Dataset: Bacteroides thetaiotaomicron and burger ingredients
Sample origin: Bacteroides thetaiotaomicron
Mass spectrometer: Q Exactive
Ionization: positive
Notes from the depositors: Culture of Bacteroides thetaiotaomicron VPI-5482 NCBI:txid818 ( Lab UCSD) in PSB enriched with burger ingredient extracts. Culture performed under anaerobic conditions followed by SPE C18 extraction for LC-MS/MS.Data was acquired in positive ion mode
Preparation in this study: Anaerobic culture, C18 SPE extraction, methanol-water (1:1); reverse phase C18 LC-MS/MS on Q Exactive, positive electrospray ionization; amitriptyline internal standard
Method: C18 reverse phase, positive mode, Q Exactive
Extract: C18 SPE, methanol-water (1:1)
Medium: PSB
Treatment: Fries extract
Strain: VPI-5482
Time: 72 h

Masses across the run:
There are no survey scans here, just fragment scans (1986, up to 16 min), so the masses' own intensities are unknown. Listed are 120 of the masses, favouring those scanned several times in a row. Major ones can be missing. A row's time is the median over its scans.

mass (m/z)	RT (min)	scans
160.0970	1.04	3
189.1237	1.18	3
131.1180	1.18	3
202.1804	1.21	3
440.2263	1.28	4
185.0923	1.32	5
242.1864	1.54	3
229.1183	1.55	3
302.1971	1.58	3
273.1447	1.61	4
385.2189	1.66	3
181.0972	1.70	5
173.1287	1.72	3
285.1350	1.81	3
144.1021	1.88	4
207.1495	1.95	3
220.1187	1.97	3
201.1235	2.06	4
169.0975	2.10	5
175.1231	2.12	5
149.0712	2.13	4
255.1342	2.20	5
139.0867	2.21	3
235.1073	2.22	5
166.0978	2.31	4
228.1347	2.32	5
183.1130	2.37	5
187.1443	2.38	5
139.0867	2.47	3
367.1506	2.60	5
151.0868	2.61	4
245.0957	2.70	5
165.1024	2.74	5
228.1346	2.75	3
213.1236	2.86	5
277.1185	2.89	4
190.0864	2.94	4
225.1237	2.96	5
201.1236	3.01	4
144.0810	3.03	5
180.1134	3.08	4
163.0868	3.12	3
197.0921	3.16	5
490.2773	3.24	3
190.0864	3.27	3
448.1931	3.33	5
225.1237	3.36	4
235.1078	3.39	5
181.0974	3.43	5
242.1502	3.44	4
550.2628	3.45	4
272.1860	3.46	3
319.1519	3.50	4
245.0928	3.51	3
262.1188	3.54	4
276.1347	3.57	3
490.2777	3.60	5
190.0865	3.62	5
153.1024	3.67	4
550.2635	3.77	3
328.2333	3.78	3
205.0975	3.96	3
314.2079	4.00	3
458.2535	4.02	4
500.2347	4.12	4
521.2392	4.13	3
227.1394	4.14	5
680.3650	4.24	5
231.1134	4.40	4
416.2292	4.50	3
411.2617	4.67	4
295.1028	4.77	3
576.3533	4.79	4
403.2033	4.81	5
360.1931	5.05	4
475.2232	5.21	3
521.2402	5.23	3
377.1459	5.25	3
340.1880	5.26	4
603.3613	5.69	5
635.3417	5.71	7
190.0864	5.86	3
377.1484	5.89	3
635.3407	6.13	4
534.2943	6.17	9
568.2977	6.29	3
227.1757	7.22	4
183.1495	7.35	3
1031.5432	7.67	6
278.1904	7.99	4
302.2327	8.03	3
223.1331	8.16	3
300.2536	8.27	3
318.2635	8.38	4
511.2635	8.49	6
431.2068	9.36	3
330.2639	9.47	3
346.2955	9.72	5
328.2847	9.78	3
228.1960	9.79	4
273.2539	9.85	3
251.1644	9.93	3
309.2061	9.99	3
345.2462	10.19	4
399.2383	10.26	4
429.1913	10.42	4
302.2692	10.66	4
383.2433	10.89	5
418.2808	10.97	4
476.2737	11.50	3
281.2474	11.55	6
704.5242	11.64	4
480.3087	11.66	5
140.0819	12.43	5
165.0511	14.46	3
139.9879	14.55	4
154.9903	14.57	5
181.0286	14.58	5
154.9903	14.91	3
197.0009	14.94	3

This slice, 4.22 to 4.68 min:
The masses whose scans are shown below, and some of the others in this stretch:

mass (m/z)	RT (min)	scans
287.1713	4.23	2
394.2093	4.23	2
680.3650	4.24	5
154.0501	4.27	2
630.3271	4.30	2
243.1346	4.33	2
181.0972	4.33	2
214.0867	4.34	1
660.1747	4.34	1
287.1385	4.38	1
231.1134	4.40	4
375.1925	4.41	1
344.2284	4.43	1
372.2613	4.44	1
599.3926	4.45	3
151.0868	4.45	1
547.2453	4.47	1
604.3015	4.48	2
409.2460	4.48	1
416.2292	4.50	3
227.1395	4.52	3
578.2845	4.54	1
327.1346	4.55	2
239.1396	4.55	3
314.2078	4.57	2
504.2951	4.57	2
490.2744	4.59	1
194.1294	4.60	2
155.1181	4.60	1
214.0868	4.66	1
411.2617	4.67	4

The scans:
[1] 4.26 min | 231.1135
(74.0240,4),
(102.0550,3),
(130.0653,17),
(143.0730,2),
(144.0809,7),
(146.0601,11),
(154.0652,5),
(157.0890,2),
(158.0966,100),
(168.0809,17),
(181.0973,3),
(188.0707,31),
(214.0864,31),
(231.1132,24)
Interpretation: C13H14N2O2, seen as [M+H]+. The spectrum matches Tetrahydroharman-3-carboxylic acid, CC1NC(C(=O)O)Cc2c1[nH]c1ccccc21 (MSI level 2). Class: Alkaloids and derivatives / Harmala alkaloids.
Peak assignments: 74.0240: C2H4NO2+ (C11H11N lost); 102.0550: C4H8NO2+ (C9H7N lost); 130.0653: C9H8N+ indolylmethyl (quinolinium); 144.0809: C10H10N+ (C3H5NO2 lost); 146.0601: C9H8NO+ (C4H7NO lost); 154.0652: C11H8N+ (C2H7NO2 lost); 158.0966: C11H12N+ (C2H3NO2 lost); 168.0809: C12H10N+ (CH5NO2 lost); 188.0707: C11H10NO2+ (C2H5N lost); 214.0864: C13H12NO2+ (NH3 lost); 231.1132: precursor

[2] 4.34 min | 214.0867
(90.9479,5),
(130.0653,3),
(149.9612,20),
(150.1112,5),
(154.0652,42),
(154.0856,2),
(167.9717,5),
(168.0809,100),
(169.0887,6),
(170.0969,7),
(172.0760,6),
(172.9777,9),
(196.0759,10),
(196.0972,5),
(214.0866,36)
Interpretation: Elutes with scan 1, and together they fit one molecule, C13H14N2O2, as [M+H]+ there and [M+H-NH3]+ here. That would make the ion C13H12NO2+.
Peak assignments: 154.0652: C11H8N+ (C2H4O2 lost); 168.0809: C12H10N+ (CH2O2 lost); 170.0969: C12H12N+ (CO2 lost); 172.0760: C11H10NO+ (C2H2O lost); 196.0759: C13H10NO+ (H2O lost); 214.0866: precursor

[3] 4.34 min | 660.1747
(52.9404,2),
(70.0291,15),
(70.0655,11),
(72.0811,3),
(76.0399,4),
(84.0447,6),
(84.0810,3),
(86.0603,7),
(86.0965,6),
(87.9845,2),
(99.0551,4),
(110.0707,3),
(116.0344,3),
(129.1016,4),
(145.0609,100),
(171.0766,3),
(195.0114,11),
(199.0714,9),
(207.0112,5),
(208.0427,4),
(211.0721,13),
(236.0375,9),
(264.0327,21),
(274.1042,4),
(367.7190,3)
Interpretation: Best ion formula, uncertain: C26H34N3O15S+. (p = 0.68).
Possible structures for C26H33N3O15S [M+H]+ (probability): NC(CCC(=O)NC(CSc1c(C=CC(=O)OC2CC(O)(C(=O)O)CC(O)C2O)ccc(O)c1O)C(=O)NCC(=O)O)C(=O)O (in silico) 0.06; NC(CCC(=O)NC(CSc1cc(C=CC(=O)OC2CC(O)(C(=O)O)CC(O)C2O)cc(O)c1O)C(=O)NCC(=O)O)C(=O)O (in silico) 0.04; none of these 0.90
Peak assignments: 70.0291: C3H4NO+; 70.0655: C4H8N+; 76.0399: C2H6NO2+; 84.0447: C4H6NO+; 86.0603: C4H8NO+; 86.0965: C5H12N+; 99.0551: C4H7N2O+; 145.0609: C5H9N2O3+; 195.0114: C9H7O3S+; 199.0714: C8H11N2O4+; 207.0112: C10H7O3S+; 211.0721: C9H11N2O4+; 236.0375: C11H10NO3S+; 264.0327: C12H10NO4S+

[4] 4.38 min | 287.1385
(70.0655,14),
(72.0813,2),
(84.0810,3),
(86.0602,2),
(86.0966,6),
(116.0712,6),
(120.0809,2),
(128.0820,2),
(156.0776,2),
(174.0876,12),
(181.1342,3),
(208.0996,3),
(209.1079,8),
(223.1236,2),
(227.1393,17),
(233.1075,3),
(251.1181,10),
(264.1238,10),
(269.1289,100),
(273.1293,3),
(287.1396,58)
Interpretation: Best ion formula, uncertain: C16H19N2O3+. (p = 0.69).
Possible structures for C16H18N2O3 [M+H]+ (probability): OCC(O)C(O)CCc1nccc2c1[nH]c1ccccc12 (in silico) 0.12; Epiisopiloturine, Cn1cnc(CC2COC(=O)C2C(O)c2ccccc2)c1 0.05; Pilosine, Cn1cncc1CC1COC(=O)C1C(O)c1ccccc1 0.04; none of these 0.79
Peak assignments: 70.0655: C4H8N+; 86.0966: C5H12N+; 116.0712: C5H10NO2+ (C11H9NO lost); 209.1079: C14H13N2+ (C2H6O3 lost); 251.1181: C16H15N2O+ (2 H2O lost); 269.1289: C16H17N2O2+ (H2O lost); 287.1396: precursor

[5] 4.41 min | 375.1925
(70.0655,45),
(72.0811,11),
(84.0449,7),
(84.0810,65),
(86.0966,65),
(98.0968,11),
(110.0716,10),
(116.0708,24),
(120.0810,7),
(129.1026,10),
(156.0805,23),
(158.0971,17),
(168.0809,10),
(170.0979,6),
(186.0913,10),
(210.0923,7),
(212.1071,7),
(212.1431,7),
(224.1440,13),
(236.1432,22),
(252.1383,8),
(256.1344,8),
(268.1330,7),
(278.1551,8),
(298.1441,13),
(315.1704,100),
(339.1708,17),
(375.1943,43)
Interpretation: Ranked ion formulas (unconfirmed): C20H27N2O5+, score 0.36. Precursor loses 2 H2O to 339.1708, C2H4O2 to 315.1704. By mass alone: 158.0971 C11H12N+, 156.0805 C11H10N+, 129.1026 C6H13N2O+, 120.0810 C8H10N+, 116.0708 C5H10NO2+, 98.0968 C6H12N+, 86.0966 C5H12N+, 84.0810 C5H10N+, 84.0449 C4H6NO+, 72.0811 C4H10N+, 70.0655 C4H8N+. Often a marker: 86.0966 (leucine or isoleucine immonium), 84.0810 (lysine or pipecolate immonium), 70.0655 (proline immonium); isomers are possible.

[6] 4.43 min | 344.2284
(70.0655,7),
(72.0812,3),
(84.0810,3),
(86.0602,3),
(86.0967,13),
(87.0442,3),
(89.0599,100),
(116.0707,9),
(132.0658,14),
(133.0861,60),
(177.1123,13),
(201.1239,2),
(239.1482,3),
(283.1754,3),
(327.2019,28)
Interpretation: C14H30O8, seen as [M+NH4]+; assigned to heptaethylene glycol, OCCOCCOCCOCCOCCOCCOCCO. (p = 0.94). Likely class: Organooxygen compounds.
Possible structures for C14H30O8 [M+NH4]+ (probability): heptaethylene glycol, OCCOCCOCCOCCOCCOCCOCCO 0.94; none of these 0.06
Peak assignments: 89.0599: C4H9O2+ (piece *CCOCCO); 133.0861: C6H13O3+ (piece *CCOCCOCCO); 177.1123: C8H17O4+ (piece *CCOCCOCCOCCO); 327.2019: C14H31O8+ (NH3 lost)

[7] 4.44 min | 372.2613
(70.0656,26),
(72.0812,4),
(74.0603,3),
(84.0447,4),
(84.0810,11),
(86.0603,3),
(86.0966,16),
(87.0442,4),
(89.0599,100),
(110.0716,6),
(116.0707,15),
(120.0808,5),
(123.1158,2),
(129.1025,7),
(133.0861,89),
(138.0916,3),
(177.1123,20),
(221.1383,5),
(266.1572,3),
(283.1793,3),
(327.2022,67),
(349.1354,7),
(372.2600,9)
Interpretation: Best ion formula, uncertain: C16H38NO8+. (p = 0.87). Likely class: Organooxygen compounds.
Peak assignments: 89.0599: C4H9O2+; 133.0861: C6H13O3+; 177.1123: C8H17O4+; 327.2022: C14H31O8+ (C2H7N lost); 372.2600: precursor

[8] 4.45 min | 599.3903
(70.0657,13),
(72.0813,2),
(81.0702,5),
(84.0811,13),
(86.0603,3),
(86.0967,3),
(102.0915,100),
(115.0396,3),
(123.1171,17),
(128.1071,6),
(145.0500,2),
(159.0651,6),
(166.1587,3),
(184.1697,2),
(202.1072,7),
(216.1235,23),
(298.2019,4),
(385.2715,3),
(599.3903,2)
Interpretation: Ranked ion formulas (unconfirmed): C31H55N2O9+, score 0.47. By mass alone: 128.1071 C7H14NO+, 123.1171 C9H15+, 102.0915 C5H12NO+, 84.0811 C5H10N+, 81.0702 C6H9+, 70.0657 C4H8N+.

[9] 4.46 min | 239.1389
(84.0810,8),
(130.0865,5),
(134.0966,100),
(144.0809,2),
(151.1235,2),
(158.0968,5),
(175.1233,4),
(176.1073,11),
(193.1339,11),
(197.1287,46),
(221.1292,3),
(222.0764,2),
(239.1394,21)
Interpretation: Likely formula C12H18N2O3 ([M+H]+, ion C12H19N2O3+). (p = 1.00). Likely class: Carboxylic acids and derivatives.
Possible structures for C12H18N2O3 [M+H]+ (probability): CC(=O)NC(CCCCn1cccc1)C(=O)O (in silico) 0.13; CC(=O)c1cccn1CCCCC(N)C(=O)O (in silico) 0.06; none of these 0.81
Peak assignments: 84.0810: C5H10N+ (C7H9NO3 lost); 130.0865: C6H12NO2+ (C6H7NO lost); 134.0966: C9H12N+ (C3H7NO3 lost); 158.0968: C11H12N+; 176.1073: C11H14NO+ (CH5NO2 lost); 193.1339: C11H17N2O+ (CH2O2 lost); 197.1287: C10H17N2O2+ (C2H2O lost); 239.1394: precursor

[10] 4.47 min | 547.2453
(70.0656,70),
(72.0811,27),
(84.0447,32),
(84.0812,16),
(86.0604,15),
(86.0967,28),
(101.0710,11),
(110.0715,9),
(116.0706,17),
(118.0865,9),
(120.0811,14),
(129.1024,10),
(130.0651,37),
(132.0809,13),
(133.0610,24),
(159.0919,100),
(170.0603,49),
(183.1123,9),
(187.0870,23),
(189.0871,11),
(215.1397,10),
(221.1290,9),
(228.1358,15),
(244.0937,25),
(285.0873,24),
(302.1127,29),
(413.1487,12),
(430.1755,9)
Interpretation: Ranked ion formulas (unconfirmed): C31H35N2O7+, score 0.08. By mass alone: 159.0919 C10H11N2+, 132.0809 C9H10N+, 130.0651 C9H8N+, 129.1024 C6H13N2O+, 120.0811 C8H10N+, 118.0865 C5H12NO2+, 116.0706 C5H10NO2+, 110.0715 C5H8N3+, 101.0710 C4H9N2O+, 86.0967 C5H12N+, 86.0604 C4H8NO+, 84.0812 C5H10N+, 84.0447 C4H6NO+, 72.0811 C4H10N+, 70.0656 C4H8N+. Often a marker: 159.0919 (tryptophan immonium), 130.0651 (indole methylene), 86.0967 (leucine or isoleucine immonium); isomers are possible.

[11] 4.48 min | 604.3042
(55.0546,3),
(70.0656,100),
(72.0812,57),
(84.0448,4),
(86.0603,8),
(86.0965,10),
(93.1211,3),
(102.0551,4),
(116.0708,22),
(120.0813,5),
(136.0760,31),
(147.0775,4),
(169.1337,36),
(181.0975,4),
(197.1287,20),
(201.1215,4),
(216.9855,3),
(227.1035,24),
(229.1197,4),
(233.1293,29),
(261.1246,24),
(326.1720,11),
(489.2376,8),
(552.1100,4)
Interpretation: By mass alone: 169.1337 C9H17N2O+, 136.0760 C8H10NO+, 116.0708 C5H10NO2+, 86.0965 C5H12N+, 86.0603 C4H8NO+, 72.0812 C4H10N+, 70.0656 C4H8N+. Often a marker: 136.0760 (tyrosine immonium), 70.0656 (proline immonium); isomers are possible.

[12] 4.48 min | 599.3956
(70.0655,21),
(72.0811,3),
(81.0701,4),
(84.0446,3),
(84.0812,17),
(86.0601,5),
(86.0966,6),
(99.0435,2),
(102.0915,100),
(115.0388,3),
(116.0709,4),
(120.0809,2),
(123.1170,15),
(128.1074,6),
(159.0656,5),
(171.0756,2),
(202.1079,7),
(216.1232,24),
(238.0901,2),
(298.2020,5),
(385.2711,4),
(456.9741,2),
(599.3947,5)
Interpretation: By mass alone: 128.1074 C7H14NO+, 123.1170 C9H15+, 102.0915 C5H12NO+, 86.0966 C5H12N+, 84.0812 C5H10N+, 70.0655 C4H8N+. Often a marker: 84.0812 (lysine or pipecolate immonium), 70.0655 (proline immonium); isomers are possible.

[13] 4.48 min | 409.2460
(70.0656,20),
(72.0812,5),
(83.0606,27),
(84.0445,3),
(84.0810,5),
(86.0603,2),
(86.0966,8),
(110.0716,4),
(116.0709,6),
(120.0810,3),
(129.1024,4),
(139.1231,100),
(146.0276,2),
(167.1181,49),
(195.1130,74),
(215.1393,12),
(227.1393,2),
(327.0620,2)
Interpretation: Likely formula C20H32N4O5 ([M+H]+, ion C20H33N4O5+). (p = 0.91). Likely class: Carboxylic acids and derivatives.
Peak assignments: 70.0656: C4H8N+; 72.0812: C4H10N+; 83.0606: C4H7N2+; 84.0810: C5H10N+; 86.0966: C5H12N+; 110.0716: C5H8N3+; 116.0709: C5H10NO2+; 139.1231: C8H15N2+; 167.1181: C9H15N2O+; 195.1130: C10H15N2O2+; 215.1393: C10H19N2O3+ (C10H14N2O2 lost)

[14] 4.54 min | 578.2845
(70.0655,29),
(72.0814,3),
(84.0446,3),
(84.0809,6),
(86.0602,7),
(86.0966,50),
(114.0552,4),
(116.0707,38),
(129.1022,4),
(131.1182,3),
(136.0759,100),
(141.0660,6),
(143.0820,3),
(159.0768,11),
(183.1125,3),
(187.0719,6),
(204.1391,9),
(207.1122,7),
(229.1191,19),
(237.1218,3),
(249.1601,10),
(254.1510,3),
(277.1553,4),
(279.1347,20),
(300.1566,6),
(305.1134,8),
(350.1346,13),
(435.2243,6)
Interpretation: [M+H]+ of C27H39N5O9; a weak lead is CC(C)CC(NC(=O)C(CC(=O)O)NC(=O)C(N)Cc1ccc(O)cc1)C(=O)NC(C)C(=O)N1CCCC1C(=O)O or something close to it. (p = 0.52). Likely class: Polypeptides.
Peak assignments: 70.0655: C4H8N+; 84.0809: C5H10N+; 86.0602: C4H8NO+; 86.0966: C5H12N+; 116.0707: C5H10NO2+; 129.1022: C6H13N2O+; 136.0759: C8H10NO+; 141.0660: C6H9N2O2+; 159.0768: C6H11N2O3+; 187.0719: C7H11N2O4+; 204.1391: C13H18NO+; 207.1122: C11H15N2O2+; 229.1191: C10H17N2O4+; 249.1601: C14H21N2O2+; 279.1347: C14H19N2O4+; 300.1566: C13H22N3O5+; 305.1134: C15H17N2O5+; 350.1346: C16H20N3O6+; 435.2243: C21H31N4O6+ (C6H9NO3 lost)

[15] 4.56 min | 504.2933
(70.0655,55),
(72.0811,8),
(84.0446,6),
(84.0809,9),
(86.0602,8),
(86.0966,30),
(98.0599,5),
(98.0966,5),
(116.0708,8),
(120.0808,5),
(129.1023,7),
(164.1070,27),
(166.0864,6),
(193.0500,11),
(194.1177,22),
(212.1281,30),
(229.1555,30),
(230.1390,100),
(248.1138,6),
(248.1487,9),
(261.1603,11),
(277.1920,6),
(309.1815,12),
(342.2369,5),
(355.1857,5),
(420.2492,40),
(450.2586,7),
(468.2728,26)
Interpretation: Ranked ion formulas (unconfirmed): C26H43NNaO7+, score 0.12. Precursor loses 2 H2O to 468.2728. By mass alone: 164.1070 C10H14NO+, 129.1023 C6H13N2O+, 120.0808 C8H10N+, 116.0708 C5H10NO2+, 98.0966 C6H12N+, 86.0966 C5H12N+, 86.0602 C4H8NO+, 84.0809 C5H10N+, 84.0446 C4H6NO+, 72.0811 C4H10N+, 70.0655 C4H8N+. Often a marker: 86.0966 (leucine or isoleucine immonium), 70.0655 (proline immonium); isomers are possible.

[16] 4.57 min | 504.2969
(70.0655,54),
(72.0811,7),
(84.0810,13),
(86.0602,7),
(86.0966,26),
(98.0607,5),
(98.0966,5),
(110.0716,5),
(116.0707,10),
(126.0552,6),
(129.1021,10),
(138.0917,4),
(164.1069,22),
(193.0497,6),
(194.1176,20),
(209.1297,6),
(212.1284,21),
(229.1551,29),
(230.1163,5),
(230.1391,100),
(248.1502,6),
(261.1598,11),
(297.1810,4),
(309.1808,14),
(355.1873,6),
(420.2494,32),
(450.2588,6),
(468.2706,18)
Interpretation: By mass alone: 126.0552 C6H8NO2+, 116.0707 C5H10NO2+, 86.0966 C5H12N+, 86.0602 C4H8NO+, 84.0810 C5H10N+, 72.0811 C4H10N+, 70.0655 C4H8N+. Often a marker: 86.0966 (leucine or isoleucine immonium), 70.0655 (proline immonium); isomers are possible.

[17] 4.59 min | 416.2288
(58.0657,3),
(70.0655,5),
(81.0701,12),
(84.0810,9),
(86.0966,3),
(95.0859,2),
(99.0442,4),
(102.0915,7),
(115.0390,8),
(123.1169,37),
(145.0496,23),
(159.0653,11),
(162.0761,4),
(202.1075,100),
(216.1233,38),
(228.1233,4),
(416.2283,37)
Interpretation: Likely formula C20H33NO8 ([M+H]+, ion C20H34NO8+). (p = 0.94).
Peak assignments: 70.0655: C4H8N+; 81.0701: C6H9+; 84.0810: C5H10N+; 99.0442: C5H7O2+; 102.0915: C5H12NO+; 115.0390: C5H7O3+; 123.1169: C9H15+; 145.0496: C6H9O4+; 159.0653: C7H11O4+; 162.0761: C6H12NO4+; 202.1075: C9H16NO4+; 216.1233: C10H18NO4+; 416.2283: precursor

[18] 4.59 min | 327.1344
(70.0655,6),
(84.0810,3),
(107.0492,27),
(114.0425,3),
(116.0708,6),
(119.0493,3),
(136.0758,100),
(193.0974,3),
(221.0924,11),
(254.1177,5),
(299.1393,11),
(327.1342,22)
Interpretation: [M+H]+ of C18H18N2O4; probably O=C1NC(Cc2ccc(O)cc2)C(=O)NC1Cc1ccc(O)cc1 or a near isomer. (p = 0.78). Likely class: Carboxylic acids and derivatives.
Peak assignments: 70.0655: C4H8N+; 107.0492: C7H7O+; 116.0708: C5H10NO2+; 136.0758: C8H10NO+ (C10H9NO3 lost); 221.0924: C11H13N2O3+ (C7H6O lost); 254.1177: C16H16NO2+ (C2H3NO2 lost); 299.1393: C17H19N2O3+ (CO lost); 327.1342: precursor

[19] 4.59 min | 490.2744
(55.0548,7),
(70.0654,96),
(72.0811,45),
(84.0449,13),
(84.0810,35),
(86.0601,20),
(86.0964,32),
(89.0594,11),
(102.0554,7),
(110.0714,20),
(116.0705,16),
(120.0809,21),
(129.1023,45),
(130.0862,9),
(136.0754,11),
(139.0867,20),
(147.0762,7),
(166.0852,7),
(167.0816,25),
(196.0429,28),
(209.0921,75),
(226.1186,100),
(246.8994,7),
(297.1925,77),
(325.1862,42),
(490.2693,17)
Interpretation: Ranked ion formulas (unconfirmed): C26H40N3O4S+, score 0.36. By mass alone: 167.0816 C8H11N2O2+, 147.0762 C5H11N2O3+, 139.0867 C7H11N2O+, 130.0862 C6H12NO2+, 129.1023 C6H13N2O+, 120.0809 C8H10N+, 116.0705 C5H10NO2+, 110.0714 C5H8N3+, 102.0554 C4H8NO2+, 89.0594 C4H9O2+, 86.0964 C5H12N+, 86.0601 C4H8NO+, 84.0810 C5H10N+, 84.0449 C4H6NO+, 72.0811 C4H10N+, 70.0654 C4H8N+, 55.0548 C4H7+. Often a marker: 120.0809 (phenylalanine immonium), 110.0714 (histidine immonium), 86.0964 (leucine or isoleucine immonium); isomers are possible.

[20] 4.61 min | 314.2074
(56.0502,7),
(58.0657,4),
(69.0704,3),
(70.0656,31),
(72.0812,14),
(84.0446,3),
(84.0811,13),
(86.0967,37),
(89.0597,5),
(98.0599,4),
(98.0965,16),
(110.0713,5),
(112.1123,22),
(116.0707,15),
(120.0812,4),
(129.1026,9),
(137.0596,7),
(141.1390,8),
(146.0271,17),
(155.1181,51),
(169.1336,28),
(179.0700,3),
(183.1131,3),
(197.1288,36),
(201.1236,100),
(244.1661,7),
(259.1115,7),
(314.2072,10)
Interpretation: Likely formula C15H27N3O4 ([M+H]+, ion C15H28N3O4+). (p = 0.76).
Peak assignments: 56.0502: C3H6N+; 70.0656: C4H8N+; 72.0812: C4H10N+; 84.0811: C5H10N+; 86.0967: C5H12N+; 98.0965: C6H12N+; 110.0713: C5H8N3+; 112.1123: C7H14N+; 116.0707: C5H10NO2+ (C10H18N2O2 lost); 120.0812: C8H10N+ (C7H18N2O4 lost); 129.1026: C6H13N2O+ (C9H15NO3 lost); 137.0596: C8H9O2+ (C7H19N3O2 lost); 141.1390: C8H17N2+ (C7H11NO4 lost); 155.1181: C8H15N2O+ (C7H13NO3 lost); 169.1336: C9H17N2O+ (C6H11NO3 lost); 197.1288: C10H17N2O2+ (C5H11NO2 lost); 201.1236: C9H17N2O3+ (C6H11NO lost); 244.1661: C11H22N3O3+ (C4H6O lost); 314.2072: precursor

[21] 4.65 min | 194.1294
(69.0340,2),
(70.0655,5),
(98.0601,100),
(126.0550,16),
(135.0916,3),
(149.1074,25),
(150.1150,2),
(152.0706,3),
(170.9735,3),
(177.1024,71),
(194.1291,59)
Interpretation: Ion formula C10H16N3O+; adduct and structure open. (p = 0.93).
Peak assignments: 70.0655: C4H8N+ (C6H8N2O lost); 98.0601: C5H8NO+ (C5H8N2 lost); 149.1074: C9H13N2+ (CH3NO lost); 177.1024: C10H13N2O+ (NH3 lost); 194.1291: precursor

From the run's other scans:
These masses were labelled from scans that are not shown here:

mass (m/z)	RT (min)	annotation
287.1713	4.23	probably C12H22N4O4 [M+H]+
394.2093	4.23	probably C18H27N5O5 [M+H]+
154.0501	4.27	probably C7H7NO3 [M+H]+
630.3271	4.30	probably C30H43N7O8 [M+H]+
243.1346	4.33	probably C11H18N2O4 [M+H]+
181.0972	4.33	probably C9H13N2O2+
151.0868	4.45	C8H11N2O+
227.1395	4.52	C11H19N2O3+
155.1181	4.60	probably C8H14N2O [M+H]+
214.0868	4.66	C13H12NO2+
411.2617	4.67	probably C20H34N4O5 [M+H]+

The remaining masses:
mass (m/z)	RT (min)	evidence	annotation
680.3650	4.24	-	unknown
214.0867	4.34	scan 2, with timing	probably [M+H-NH3]+ of the molecule that gives 231.1134 (putatively Tetrahydroharman-3-carboxylic acid)
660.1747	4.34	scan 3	tentatively C26H34N3O15S+
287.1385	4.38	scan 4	tentatively C16H19N2O3+
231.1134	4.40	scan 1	putatively Tetrahydroharman-3-carboxylic acid, C13H14N2O2 [M+H]+
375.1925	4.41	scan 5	unknown
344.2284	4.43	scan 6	heptaethylene glycol, C14H30O8 [M+NH4]+, usually a lab contaminant
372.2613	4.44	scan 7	tentatively C16H38NO8+
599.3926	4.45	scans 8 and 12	unknown
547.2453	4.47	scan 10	unknown
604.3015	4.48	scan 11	unknown
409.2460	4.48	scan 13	probably C20H32N4O5 [M+H]+
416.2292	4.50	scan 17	probably C20H33NO8 [M+H]+
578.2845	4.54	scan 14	tentatively CC(C)CC(NC(=O)C(CC(=O)O)NC(=O)C(N)Cc1ccc(O)cc1)C(=O)NC(C)C(=O)N1CCCC1C(=O)O or an isomer, C27H39N5O9 [M+H]+
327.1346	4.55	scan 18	likely O=C1NC(Cc2ccc(O)cc2)C(=O)NC1Cc1ccc(O)cc1 or an isomer, C18H18N2O4 [M+H]+
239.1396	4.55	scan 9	probably C12H18N2O3 [M+H]+
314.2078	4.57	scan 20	probably C15H27N3O4 [M+H]+
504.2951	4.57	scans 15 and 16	unknown
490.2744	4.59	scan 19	unknown
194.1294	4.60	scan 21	C10H16N3O+

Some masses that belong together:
- At 4.40 min, 2 masses probably come from one molecule, putatively Tetrahydroharman-3-carboxylic acid (C13H14N2O2): 231.1134 [M+H]+ and 214.0867 [M+H-NH3]+.